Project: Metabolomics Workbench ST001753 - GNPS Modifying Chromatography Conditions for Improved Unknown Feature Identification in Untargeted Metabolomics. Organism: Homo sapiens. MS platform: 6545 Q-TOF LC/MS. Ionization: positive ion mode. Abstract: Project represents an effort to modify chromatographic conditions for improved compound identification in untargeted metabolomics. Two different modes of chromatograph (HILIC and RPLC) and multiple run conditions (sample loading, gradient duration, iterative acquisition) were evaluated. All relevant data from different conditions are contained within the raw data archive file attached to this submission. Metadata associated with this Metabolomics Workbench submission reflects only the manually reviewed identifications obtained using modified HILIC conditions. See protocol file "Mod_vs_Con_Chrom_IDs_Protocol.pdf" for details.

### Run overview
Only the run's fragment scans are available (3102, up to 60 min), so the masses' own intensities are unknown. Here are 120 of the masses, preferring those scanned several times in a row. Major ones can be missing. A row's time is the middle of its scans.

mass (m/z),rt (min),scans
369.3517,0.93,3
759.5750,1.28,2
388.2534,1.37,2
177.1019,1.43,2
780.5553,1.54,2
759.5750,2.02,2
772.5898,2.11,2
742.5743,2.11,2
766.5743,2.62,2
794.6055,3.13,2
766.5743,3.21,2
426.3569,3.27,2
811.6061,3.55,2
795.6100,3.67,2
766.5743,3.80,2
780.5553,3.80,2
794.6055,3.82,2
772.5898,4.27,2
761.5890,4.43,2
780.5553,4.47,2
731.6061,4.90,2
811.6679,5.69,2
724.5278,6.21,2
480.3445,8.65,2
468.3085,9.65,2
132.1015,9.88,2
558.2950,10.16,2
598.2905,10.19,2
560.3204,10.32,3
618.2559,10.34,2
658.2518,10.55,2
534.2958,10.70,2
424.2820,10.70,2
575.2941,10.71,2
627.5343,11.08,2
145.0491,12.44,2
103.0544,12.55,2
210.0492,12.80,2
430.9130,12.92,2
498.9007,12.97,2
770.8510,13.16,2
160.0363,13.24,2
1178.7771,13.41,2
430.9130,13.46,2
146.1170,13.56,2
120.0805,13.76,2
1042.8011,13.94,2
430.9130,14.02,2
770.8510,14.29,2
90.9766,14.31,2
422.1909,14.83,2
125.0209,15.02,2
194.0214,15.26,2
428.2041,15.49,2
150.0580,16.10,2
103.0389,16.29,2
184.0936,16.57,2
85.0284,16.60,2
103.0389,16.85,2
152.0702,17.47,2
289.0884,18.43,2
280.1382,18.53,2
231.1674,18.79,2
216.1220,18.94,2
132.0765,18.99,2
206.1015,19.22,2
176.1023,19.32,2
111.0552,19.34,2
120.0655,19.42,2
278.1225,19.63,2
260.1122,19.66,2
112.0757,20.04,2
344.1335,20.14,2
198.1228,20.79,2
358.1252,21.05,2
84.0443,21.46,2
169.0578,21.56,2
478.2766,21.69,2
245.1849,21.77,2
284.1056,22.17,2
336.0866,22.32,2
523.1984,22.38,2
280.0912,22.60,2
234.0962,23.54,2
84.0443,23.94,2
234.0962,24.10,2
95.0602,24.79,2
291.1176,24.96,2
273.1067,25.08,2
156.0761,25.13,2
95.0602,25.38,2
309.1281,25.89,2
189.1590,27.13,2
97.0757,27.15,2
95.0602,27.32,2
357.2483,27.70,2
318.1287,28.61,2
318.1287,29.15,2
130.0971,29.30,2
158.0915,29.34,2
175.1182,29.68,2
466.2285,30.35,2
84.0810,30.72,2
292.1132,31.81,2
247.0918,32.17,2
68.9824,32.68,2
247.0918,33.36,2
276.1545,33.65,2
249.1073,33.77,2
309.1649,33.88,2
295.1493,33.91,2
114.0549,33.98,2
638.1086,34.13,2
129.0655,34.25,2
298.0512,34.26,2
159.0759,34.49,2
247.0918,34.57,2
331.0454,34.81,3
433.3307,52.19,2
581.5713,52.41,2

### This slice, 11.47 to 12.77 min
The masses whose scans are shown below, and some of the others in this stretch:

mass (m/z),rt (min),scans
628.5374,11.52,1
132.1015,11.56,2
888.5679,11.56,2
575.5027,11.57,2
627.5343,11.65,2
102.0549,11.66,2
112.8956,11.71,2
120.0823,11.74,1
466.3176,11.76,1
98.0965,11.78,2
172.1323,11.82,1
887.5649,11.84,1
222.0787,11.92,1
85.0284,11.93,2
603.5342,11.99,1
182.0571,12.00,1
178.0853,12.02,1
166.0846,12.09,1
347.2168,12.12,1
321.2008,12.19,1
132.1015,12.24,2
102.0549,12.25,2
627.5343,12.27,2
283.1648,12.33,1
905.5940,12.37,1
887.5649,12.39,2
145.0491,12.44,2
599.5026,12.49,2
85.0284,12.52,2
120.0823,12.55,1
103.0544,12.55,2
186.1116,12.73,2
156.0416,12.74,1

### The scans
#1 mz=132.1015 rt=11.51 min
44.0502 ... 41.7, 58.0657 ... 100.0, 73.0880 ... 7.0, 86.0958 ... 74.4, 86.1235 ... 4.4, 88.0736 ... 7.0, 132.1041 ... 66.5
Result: Neutral losses: CH2O2 to 86.0958. Tentative formulas, best first: C6H14NO2+ 0.78. If right, neutral C6H13NO2, [M+H]+. Assuming C6H14NO2+: fragment formulas: 86.0958 C5H12N+, 58.0657 C3H8N+, 44.0502 C2H6N+. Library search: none.

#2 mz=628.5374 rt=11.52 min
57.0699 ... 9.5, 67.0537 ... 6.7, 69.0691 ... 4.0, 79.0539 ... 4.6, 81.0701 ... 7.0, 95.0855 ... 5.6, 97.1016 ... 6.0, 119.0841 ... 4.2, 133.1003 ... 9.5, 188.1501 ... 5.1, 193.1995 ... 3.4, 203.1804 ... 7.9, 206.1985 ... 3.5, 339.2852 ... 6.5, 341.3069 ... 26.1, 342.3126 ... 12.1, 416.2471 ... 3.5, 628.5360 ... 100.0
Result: Fragments with one fitting formula: 97.1016 C7H13+, 95.0855 C7H11+, 81.0701 C6H9+, 69.0691 C5H9+, 57.0699 C4H9+. No formula scored well. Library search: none.

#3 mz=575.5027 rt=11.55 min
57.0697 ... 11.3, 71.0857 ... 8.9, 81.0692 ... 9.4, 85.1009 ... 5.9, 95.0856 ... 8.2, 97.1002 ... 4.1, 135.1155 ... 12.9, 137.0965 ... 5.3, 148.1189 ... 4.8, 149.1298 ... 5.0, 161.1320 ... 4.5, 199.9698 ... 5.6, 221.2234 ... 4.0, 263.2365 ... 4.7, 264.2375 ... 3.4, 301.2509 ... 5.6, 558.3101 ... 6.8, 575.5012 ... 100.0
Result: Tentative composition C37H67O4+. (p = 0.53).
Annotated peaks: m/z 57.0697 C4H9+; m/z 71.0857 C5H11+; m/z 81.0692 C6H9+; m/z 85.1009 C6H13+; m/z 95.0856 C7H11+; m/z 97.1002 C7H13+; m/z 135.1155 C10H15+; m/z 137.0965 C9H13O+; m/z 161.1320 C12H17+; m/z 263.2365 C18H31O+; m/z 301.2509 C21H33O+; m/z 575.5012 C37H67O4+ precursor

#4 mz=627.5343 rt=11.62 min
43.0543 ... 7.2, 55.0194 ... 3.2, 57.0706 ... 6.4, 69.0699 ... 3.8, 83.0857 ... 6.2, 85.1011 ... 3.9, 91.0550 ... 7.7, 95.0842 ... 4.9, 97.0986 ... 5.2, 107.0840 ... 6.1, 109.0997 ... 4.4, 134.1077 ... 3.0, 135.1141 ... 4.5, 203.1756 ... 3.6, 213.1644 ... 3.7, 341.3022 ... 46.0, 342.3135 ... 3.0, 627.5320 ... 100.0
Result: Tentative composition C41H71O4+. This spectrum alone may not be enough to confirm it. (p = 0.51).
Annotated peaks: m/z 43.0543 C3H7+; m/z 57.0706 C4H9+; m/z 69.0699 C5H9+; m/z 83.0857 C6H11+; m/z 85.1011 C6H13+; m/z 91.0550 C7H7+; m/z 95.0842 C7H11+; m/z 107.0840 C8H11+; m/z 109.0997 C8H13+; m/z 213.1644 C16H21+; m/z 341.3022 C21H41O3+; m/z 627.5320 C41H71O4+ precursor

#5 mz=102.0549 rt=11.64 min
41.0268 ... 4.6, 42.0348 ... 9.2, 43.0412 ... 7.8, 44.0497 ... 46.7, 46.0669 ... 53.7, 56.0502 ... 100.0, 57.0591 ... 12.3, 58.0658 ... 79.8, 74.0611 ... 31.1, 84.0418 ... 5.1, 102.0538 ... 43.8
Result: Likely formula C4H7NO2 ([M+H]+, ion C4H8NO2+). (p = 0.93).
Annotated peaks: m/z 42.0348 C2H4N+ (C2H4O2 lost); m/z 44.0497 C2H6N+ (C2H2O2 lost); m/z 56.0502 C3H6N+ (CH2O2 lost); m/z 58.0658 C3H8N+ (CO2 lost); m/z 74.0611 C3H8NO+ (CO lost); m/z 102.0538 C4H8NO2+ precursor
Ranked candidates for C4H7NO2 [M+H]+: 3-(dimethylamino)oxiran-2-one, CN(C)C1OC1=O 0.10; 1-methylaziridine-2-carboxylic acid, CN1CC1C(=O)O 0.07; none of these 0.83

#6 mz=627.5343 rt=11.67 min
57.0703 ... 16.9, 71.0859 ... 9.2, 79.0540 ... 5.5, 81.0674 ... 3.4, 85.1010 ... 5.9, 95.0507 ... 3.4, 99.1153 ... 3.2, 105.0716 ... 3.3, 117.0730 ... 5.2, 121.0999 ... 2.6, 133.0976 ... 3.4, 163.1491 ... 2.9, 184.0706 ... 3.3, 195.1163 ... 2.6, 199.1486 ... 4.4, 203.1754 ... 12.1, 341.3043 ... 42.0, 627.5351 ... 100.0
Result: Fragments with one fitting formula: 163.1491 C12H19+, 99.1153 C7H15+, 85.1010 C6H13+, 71.0859 C5H11+, 57.0703 C4H9+. No formula scored well. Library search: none.

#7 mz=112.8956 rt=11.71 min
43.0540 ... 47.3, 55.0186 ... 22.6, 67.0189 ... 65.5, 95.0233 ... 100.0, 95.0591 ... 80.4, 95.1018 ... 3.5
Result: No formula scored well. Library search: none.

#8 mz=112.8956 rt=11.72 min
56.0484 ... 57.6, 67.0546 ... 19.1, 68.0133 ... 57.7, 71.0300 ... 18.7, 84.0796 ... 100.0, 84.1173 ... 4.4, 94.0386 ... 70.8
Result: No formula scored well. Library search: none.

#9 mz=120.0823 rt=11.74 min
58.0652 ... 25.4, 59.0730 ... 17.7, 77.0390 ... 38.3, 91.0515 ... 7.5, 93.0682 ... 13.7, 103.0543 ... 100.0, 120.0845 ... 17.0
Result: Fragments with one fitting formula: 103.0543 C8H7+, 77.0390 C6H5+, 58.0652 C3H8N+. No formula scored well. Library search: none.

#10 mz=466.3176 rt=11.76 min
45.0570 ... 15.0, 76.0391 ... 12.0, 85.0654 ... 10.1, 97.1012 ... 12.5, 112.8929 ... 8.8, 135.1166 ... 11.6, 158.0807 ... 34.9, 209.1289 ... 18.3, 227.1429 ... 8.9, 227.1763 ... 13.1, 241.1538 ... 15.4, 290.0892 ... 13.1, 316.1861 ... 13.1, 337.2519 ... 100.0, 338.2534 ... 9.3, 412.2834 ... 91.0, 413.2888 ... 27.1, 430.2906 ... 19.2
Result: [M+H]+ of C26H43NO6. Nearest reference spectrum glycocholic acid, CC(CCC(=O)NCC(=O)O)C1CCC2C3C(O)CC4CC(O)CCC4(C)C3CC(O)C12C; the fit is partial, so an isomer is as likely. Belongs to Lipids and lipid-like molecules / Steroids and steroid derivatives.
Annotated peaks: m/z 76.0391 C2H6NO2+; m/z 158.0807 C7H12NO3+; m/z 227.1429 C16H19O+; m/z 337.2519 C24H33O+; m/z 412.2834 C26H38NO3+ (3 H2O lost)

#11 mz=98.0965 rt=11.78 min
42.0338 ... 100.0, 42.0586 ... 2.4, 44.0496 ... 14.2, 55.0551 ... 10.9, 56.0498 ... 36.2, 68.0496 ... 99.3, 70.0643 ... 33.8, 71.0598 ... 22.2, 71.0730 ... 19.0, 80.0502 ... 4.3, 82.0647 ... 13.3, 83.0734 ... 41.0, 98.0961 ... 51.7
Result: Ion formula C6H12N+; adduct and structure open. (p = 1.00).
Annotated peaks: m/z 42.0338 C2H4N+ (C4H8 lost); m/z 44.0496 C2H6N+ (C4H6 lost); m/z 55.0551 C4H7+ (C2H5N lost); m/z 56.0498 C3H6N+ (C3H6 lost); m/z 68.0496 C4H6N+ (C2H6 lost); m/z 70.0643 C4H8N+ (C2H4 lost); m/z 82.0647 C5H8N+ (CH4 lost); m/z 98.0961 C6H12N+ precursor
Ranked candidates for C6H12N [M]+: 1-methyl-1-azoniabicyclo[3.1.0]hexane, C[N+]12CCCC1C2 0.18; 5,5-dimethyl-5-azoniabicyclo[2.1.0]pentane, C[N+]1(C)C2CCC21 0.13; cyclobutylidene(dimethyl)azanium, C[N+](C)=C1CCC1 0.04; none of these 0.65

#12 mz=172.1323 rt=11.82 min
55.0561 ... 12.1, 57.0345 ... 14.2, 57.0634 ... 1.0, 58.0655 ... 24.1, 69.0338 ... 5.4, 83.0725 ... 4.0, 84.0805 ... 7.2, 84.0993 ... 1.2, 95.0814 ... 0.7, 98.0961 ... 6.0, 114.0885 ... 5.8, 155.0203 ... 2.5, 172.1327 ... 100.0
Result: Ion formula C9H18NO2+; adduct and structure open. (p = 0.99).
Annotated peaks: m/z 57.0345 C3H5O+; m/z 58.0655 C3H8N+; m/z 69.0338 C4H5O+; m/z 84.0805 C5H10N+ (C4H8O2 lost); m/z 98.0961 C6H12N+ (C3H6O2 lost); m/z 172.1327 C9H18NO2+ precursor

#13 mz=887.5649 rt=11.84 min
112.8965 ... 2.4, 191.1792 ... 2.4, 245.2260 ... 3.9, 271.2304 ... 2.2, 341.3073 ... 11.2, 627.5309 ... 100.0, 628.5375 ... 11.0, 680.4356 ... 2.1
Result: Likely formula C47H83O13P ([M+H]+, ion C47H84O13P+). (p = 0.95).
Annotated peaks: m/z 341.3073 C21H41O3+

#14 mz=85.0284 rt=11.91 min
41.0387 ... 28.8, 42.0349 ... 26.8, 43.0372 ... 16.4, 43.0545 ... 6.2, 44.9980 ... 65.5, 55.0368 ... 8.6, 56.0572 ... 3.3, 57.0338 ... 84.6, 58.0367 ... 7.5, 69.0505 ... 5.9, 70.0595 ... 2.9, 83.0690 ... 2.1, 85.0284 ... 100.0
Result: Neutral losses: CO to 57.0338, CO2 to 41.0387. Fragments with one fitting formula: 57.0338 C3H5O+, 41.0387 C3H5+. No formula scored well. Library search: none.

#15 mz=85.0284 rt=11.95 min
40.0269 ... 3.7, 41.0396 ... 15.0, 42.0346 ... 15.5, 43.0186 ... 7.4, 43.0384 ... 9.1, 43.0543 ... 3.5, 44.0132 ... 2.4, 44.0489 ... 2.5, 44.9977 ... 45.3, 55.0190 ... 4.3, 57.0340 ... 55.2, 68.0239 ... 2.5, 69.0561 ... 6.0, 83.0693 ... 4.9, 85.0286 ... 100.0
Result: Neutral losses: CO to 57.0340, C2H2O to 43.0186, CO2 to 41.0396. Fragments with one fitting formula: 57.0340 C3H5O+, 55.0190 C3H3O+, 43.0186 C2H3O+, 41.0396 C3H5+. No formula scored well. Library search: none.

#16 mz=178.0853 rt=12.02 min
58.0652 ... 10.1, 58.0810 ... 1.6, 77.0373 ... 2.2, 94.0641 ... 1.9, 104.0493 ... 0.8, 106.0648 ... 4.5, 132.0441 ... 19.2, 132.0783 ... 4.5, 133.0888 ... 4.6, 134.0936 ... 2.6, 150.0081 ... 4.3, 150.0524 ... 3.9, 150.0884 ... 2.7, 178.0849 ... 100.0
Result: Likely formula C10H11NO2 ([M+H]+, ion C10H12NO2+). (p = 0.93).
Annotated peaks: m/z 58.0652 C3H8N+; m/z 77.0373 C6H5+; m/z 94.0641 C6H8N+ (C4H4O2 lost); m/z 104.0493 C7H6N+ (C3H6O2 lost); m/z 106.0648 C7H8N+ (C3H4O2 lost); m/z 132.0441 C8H6NO+ (C2H6O lost); m/z 178.0849 C10H12NO2+ precursor
Ranked candidates for C10H11NO2 [M+H]+: ethyl (E)-3-pyridin-3-ylprop-2-enoate, CCOC(=O)C=Cc1cccnc1 0.08; 1,2,3,4-tetrahydroquinoline-6-carboxylic acid, O=C(O)c1ccc2c(c1)CCCN2 0.04; none of these 0.88

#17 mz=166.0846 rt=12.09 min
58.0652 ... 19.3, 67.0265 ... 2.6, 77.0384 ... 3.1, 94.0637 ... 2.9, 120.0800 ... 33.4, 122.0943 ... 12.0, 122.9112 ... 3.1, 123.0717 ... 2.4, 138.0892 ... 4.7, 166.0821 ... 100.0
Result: Neutral losses: CO to 138.0892, CO2 to 122.0943, CH2O2 to 120.0800. Fragments with one fitting formula: 58.0652 C3H8N+. No formula scored well. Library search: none.

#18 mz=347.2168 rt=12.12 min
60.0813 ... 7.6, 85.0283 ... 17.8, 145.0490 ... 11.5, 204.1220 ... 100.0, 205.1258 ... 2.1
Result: Ion formula C16H31N2O6+; adduct and structure open. (p = 0.98).
Annotated peaks: m/z 60.0813 C3H10N+; m/z 85.0283 C4H5O2+; m/z 145.0490 C6H9O4+; m/z 204.1220 C9H18NO4+

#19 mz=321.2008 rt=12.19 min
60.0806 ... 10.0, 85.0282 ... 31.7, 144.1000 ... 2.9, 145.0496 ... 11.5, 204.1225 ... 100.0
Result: Tentative composition C14H29N2O6+. (p = 0.67).
Annotated peaks: m/z 60.0806 C3H10N+; m/z 85.0282 C4H5O2+; m/z 145.0496 C6H9O4+; m/z 204.1225 C9H18NO4+

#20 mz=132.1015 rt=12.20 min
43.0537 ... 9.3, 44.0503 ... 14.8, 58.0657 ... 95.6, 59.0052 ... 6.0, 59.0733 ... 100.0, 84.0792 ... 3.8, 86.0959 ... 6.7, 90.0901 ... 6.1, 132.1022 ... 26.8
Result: Tentatively Leucine, CC(C)CC(N)C(=O)O or a related isomer (C6H13NO2, [M+H]+). This scan alone may not settle the call. (p = 0.52).
Annotated peaks: m/z 43.0537 C3H7+ (C3H7NO2 lost); m/z 44.0503 C2H6N+ (C4H8O2 lost); m/z 58.0657 C3H8N+ (C3H6O2 lost); m/z 86.0959 C5H12N+ (CH2O2 lost); m/z 90.0901 C4H12NO+ (C2H2O lost); m/z 132.1022 C6H14NO2+ precursor

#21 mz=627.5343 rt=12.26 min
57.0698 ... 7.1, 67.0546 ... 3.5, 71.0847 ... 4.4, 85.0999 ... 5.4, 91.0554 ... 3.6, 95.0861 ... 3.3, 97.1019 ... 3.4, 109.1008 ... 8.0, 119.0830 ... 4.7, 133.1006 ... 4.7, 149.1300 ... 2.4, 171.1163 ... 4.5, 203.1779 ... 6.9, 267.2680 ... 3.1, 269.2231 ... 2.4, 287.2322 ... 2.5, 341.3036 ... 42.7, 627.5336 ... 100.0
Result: Tentative composition C41H71O4+.
Annotated peaks: m/z 57.0698 C4H9+; m/z 67.0546 C5H7+; m/z 71.0847 C5H11+; m/z 85.0999 C6H13+; m/z 91.0554 C7H7+; m/z 95.0861 C7H11+; m/z 97.1019 C7H13+; m/z 109.1008 C8H13+; m/z 133.1006 C10H13+; m/z 171.1163 C13H15+; m/z 203.1779 C15H23+; m/z 267.2680 C18H35O+; m/z 341.3036 C21H41O3+; m/z 627.5336 C41H71O4+ precursor

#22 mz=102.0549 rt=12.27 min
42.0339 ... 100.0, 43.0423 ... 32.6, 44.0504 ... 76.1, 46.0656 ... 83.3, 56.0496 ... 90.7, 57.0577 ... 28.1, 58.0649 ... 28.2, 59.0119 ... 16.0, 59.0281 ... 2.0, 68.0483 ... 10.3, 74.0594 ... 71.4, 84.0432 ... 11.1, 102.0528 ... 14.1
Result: Likely formula C4H7NO2 ([M+H]+, ion C4H8NO2+). (p = 0.93).
Annotated peaks: m/z 42.0339 C2H4N+ (C2H4O2 lost); m/z 44.0504 C2H6N+ (C2H2O2 lost); m/z 46.0656 C2H8N+ (C2O2 lost); m/z 56.0496 C3H6N+ (CH2O2 lost); m/z 58.0649 C3H8N+ (CO2 lost); m/z 59.0119 C2H3O2+ (C2H5N lost); m/z 74.0594 C3H8NO+ (CO lost); m/z 84.0432 C4H6NO+ (H2O lost)
Ranked candidates for C4H7NO2 [M+H]+: 3-(dimethylamino)oxiran-2-one, CN(C)C1OC1=O 0.10; 1-methylaziridine-2-carboxylic acid, CN1CC1C(=O)O 0.07; none of these 0.83

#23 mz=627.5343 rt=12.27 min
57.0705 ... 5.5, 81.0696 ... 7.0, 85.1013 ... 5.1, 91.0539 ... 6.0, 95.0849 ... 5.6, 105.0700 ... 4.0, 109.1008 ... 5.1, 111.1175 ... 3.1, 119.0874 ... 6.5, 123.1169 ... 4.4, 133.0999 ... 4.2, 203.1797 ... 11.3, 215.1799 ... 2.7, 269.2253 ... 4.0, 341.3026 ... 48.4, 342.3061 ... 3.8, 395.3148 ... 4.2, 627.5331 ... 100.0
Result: Likely formula C41H72O5 ([M+H-H2O]+, ion C41H71O4+). (p = 0.90). Likely class: Glycerolipids.
Annotated peaks: m/z 57.0705 C4H9+; m/z 81.0696 C6H9+; m/z 85.1013 C6H13+; m/z 91.0539 C7H7+; m/z 95.0849 C7H11+; m/z 105.0700 C8H9+; m/z 109.1008 C8H13+; m/z 111.1175 C8H15+; m/z 123.1169 C9H15+; m/z 133.0999 C10H13+; m/z 203.1797 C15H23+; m/z 215.1799 C16H23+; m/z 269.2253 C20H29+; m/z 341.3026 C21H41O3+; m/z 395.3148 C24H43O4+; m/z 627.5331 C41H71O4+ precursor

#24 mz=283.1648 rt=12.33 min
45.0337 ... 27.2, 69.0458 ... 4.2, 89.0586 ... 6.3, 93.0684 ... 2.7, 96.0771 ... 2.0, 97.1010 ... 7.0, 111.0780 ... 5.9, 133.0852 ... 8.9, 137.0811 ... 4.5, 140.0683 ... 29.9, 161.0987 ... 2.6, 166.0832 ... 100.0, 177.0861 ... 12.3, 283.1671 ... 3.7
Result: Tentative composition C14H23N2O4+. This spectrum alone may not be enough to confirm it. Much of the strong signal is not assigned to this ion.

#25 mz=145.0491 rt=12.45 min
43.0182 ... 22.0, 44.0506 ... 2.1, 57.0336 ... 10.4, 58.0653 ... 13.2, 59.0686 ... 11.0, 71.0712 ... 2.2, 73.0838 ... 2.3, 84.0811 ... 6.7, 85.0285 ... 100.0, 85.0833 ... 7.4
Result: Ion formula C6H9O4+; adduct and structure open. (p = 0.95).
Annotated peaks: m/z 43.0182 C2H3O+; m/z 57.0336 C3H5O+ (C3H4O3 lost); m/z 85.0285 C4H5O2+ (C2H4O2 lost)

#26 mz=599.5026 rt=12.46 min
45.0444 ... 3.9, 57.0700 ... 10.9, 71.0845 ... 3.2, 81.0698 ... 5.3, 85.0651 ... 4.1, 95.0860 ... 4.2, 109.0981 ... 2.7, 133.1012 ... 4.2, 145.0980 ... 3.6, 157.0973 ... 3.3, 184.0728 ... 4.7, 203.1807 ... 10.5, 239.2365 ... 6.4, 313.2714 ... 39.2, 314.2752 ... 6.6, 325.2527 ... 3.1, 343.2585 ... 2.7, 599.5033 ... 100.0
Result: Fragments with one fitting formula: 133.1012 C10H13+, 95.0860 C7H11+, 81.0698 C6H9+, 71.0845 C5H11+, 57.0700 C4H9+. No formula scored well. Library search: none.

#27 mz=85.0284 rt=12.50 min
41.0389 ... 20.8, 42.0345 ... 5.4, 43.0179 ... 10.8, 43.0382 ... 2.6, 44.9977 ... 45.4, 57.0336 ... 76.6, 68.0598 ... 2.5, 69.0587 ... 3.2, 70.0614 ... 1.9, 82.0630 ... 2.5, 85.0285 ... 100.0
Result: Tentative composition C4H5O2+. May be an in-source fragment. (p = 0.82).
Annotated peaks: m/z 41.0389 C3H5+ (CO2 lost); m/z 43.0179 C2H3O+ (C2H2O lost); m/z 44.9977 CHO2+ (C3H4 lost); m/z 57.0336 C3H5O+ (CO lost); m/z 85.0285 C4H5O2+ precursor

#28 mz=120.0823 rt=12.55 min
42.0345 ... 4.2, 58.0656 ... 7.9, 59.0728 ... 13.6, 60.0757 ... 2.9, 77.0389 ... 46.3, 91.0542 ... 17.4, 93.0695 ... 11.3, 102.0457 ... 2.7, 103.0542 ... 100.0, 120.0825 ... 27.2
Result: Fragments with one fitting formula: 103.0542 C8H7+, 91.0542 C7H7+, 77.0389 C6H5+. Possible markers: 91.0542 (benzyl or tropylium). No formula scored well. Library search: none.

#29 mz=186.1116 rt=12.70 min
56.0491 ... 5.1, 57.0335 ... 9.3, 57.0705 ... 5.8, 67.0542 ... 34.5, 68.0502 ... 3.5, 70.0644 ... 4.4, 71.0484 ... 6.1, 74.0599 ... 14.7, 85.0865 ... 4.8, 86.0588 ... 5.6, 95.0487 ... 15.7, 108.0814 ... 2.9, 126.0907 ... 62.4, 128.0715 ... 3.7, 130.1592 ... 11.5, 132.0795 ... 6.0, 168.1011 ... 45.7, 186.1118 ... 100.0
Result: Ion formula C9H16NO3+; adduct and structure open. (p = 0.92).
Annotated peaks: m/z 56.0491 C3H6N+; m/z 57.0335 C3H5O+; m/z 57.0705 C4H9+; m/z 67.0542 C5H7+; m/z 68.0502 C4H6N+; m/z 70.0644 C4H8N+; m/z 71.0484 C4H7O+; m/z 74.0599 C3H8NO+; m/z 86.0588 C4H8NO+; m/z 95.0487 C6H7O+ (C3H9NO2 lost); m/z 108.0814 C7H10N+ (C2H6O3 lost); m/z 126.0907 C7H12NO+ (C2H4O2 lost); m/z 128.0715 C6H10NO2+ (C3H6O lost); m/z 132.0795 C9H10N+ (3 H2O lost); m/z 168.1011 C9H14NO2+ (H2O lost); m/z 186.1118 C9H16NO3+ precursor

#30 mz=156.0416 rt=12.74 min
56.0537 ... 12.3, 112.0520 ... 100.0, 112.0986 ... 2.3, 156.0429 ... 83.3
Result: Likely formula C3H10NO4P ([M+H]+, ion C3H11NO4P+). (p = 0.73)

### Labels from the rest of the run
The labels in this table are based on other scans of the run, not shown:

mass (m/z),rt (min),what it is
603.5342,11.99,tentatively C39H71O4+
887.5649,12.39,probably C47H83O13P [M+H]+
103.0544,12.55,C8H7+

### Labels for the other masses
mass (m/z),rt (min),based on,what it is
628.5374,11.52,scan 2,unknown
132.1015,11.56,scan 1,unknown
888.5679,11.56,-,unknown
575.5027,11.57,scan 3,tentatively C37H67O4+
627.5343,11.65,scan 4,tentatively C41H71O4+
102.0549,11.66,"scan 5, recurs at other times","probably C4H7NO2 [M+H]+ (perhaps background, or a peak's tail)"
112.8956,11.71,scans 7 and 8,unknown
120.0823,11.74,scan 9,unknown
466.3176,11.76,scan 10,"tentatively glycocholic acid or an isomer, C26H43NO6 [M+H]+"
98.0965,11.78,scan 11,C6H12N+
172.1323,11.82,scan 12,C9H18NO2+
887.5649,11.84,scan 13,probably C47H83O13P [M+H]+
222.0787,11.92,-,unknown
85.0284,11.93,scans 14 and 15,unknown
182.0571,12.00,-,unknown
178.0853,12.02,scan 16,probably C10H11NO2 [M+H]+
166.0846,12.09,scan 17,unknown
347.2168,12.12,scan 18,C16H31N2O6+
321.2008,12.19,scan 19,tentatively C14H29N2O6+
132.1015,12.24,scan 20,"tentatively Leucine or an isomer, C6H13NO2 [M+H]+"
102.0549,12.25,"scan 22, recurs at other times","probably C4H7NO2 [M+H]+ (perhaps background, or a peak's tail)"
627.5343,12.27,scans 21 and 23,probably C41H72O5 [M+H-H2O]+
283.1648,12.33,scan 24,tentatively C14H23N2O4+ (the spectrum may be mixed)
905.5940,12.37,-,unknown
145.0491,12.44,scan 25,C6H9O4+
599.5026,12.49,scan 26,unknown
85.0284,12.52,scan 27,tentatively C4H5O2+
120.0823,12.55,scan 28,unknown
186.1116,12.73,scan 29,C9H16NO3+
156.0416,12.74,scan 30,probably C3H10NO4P [M+H]+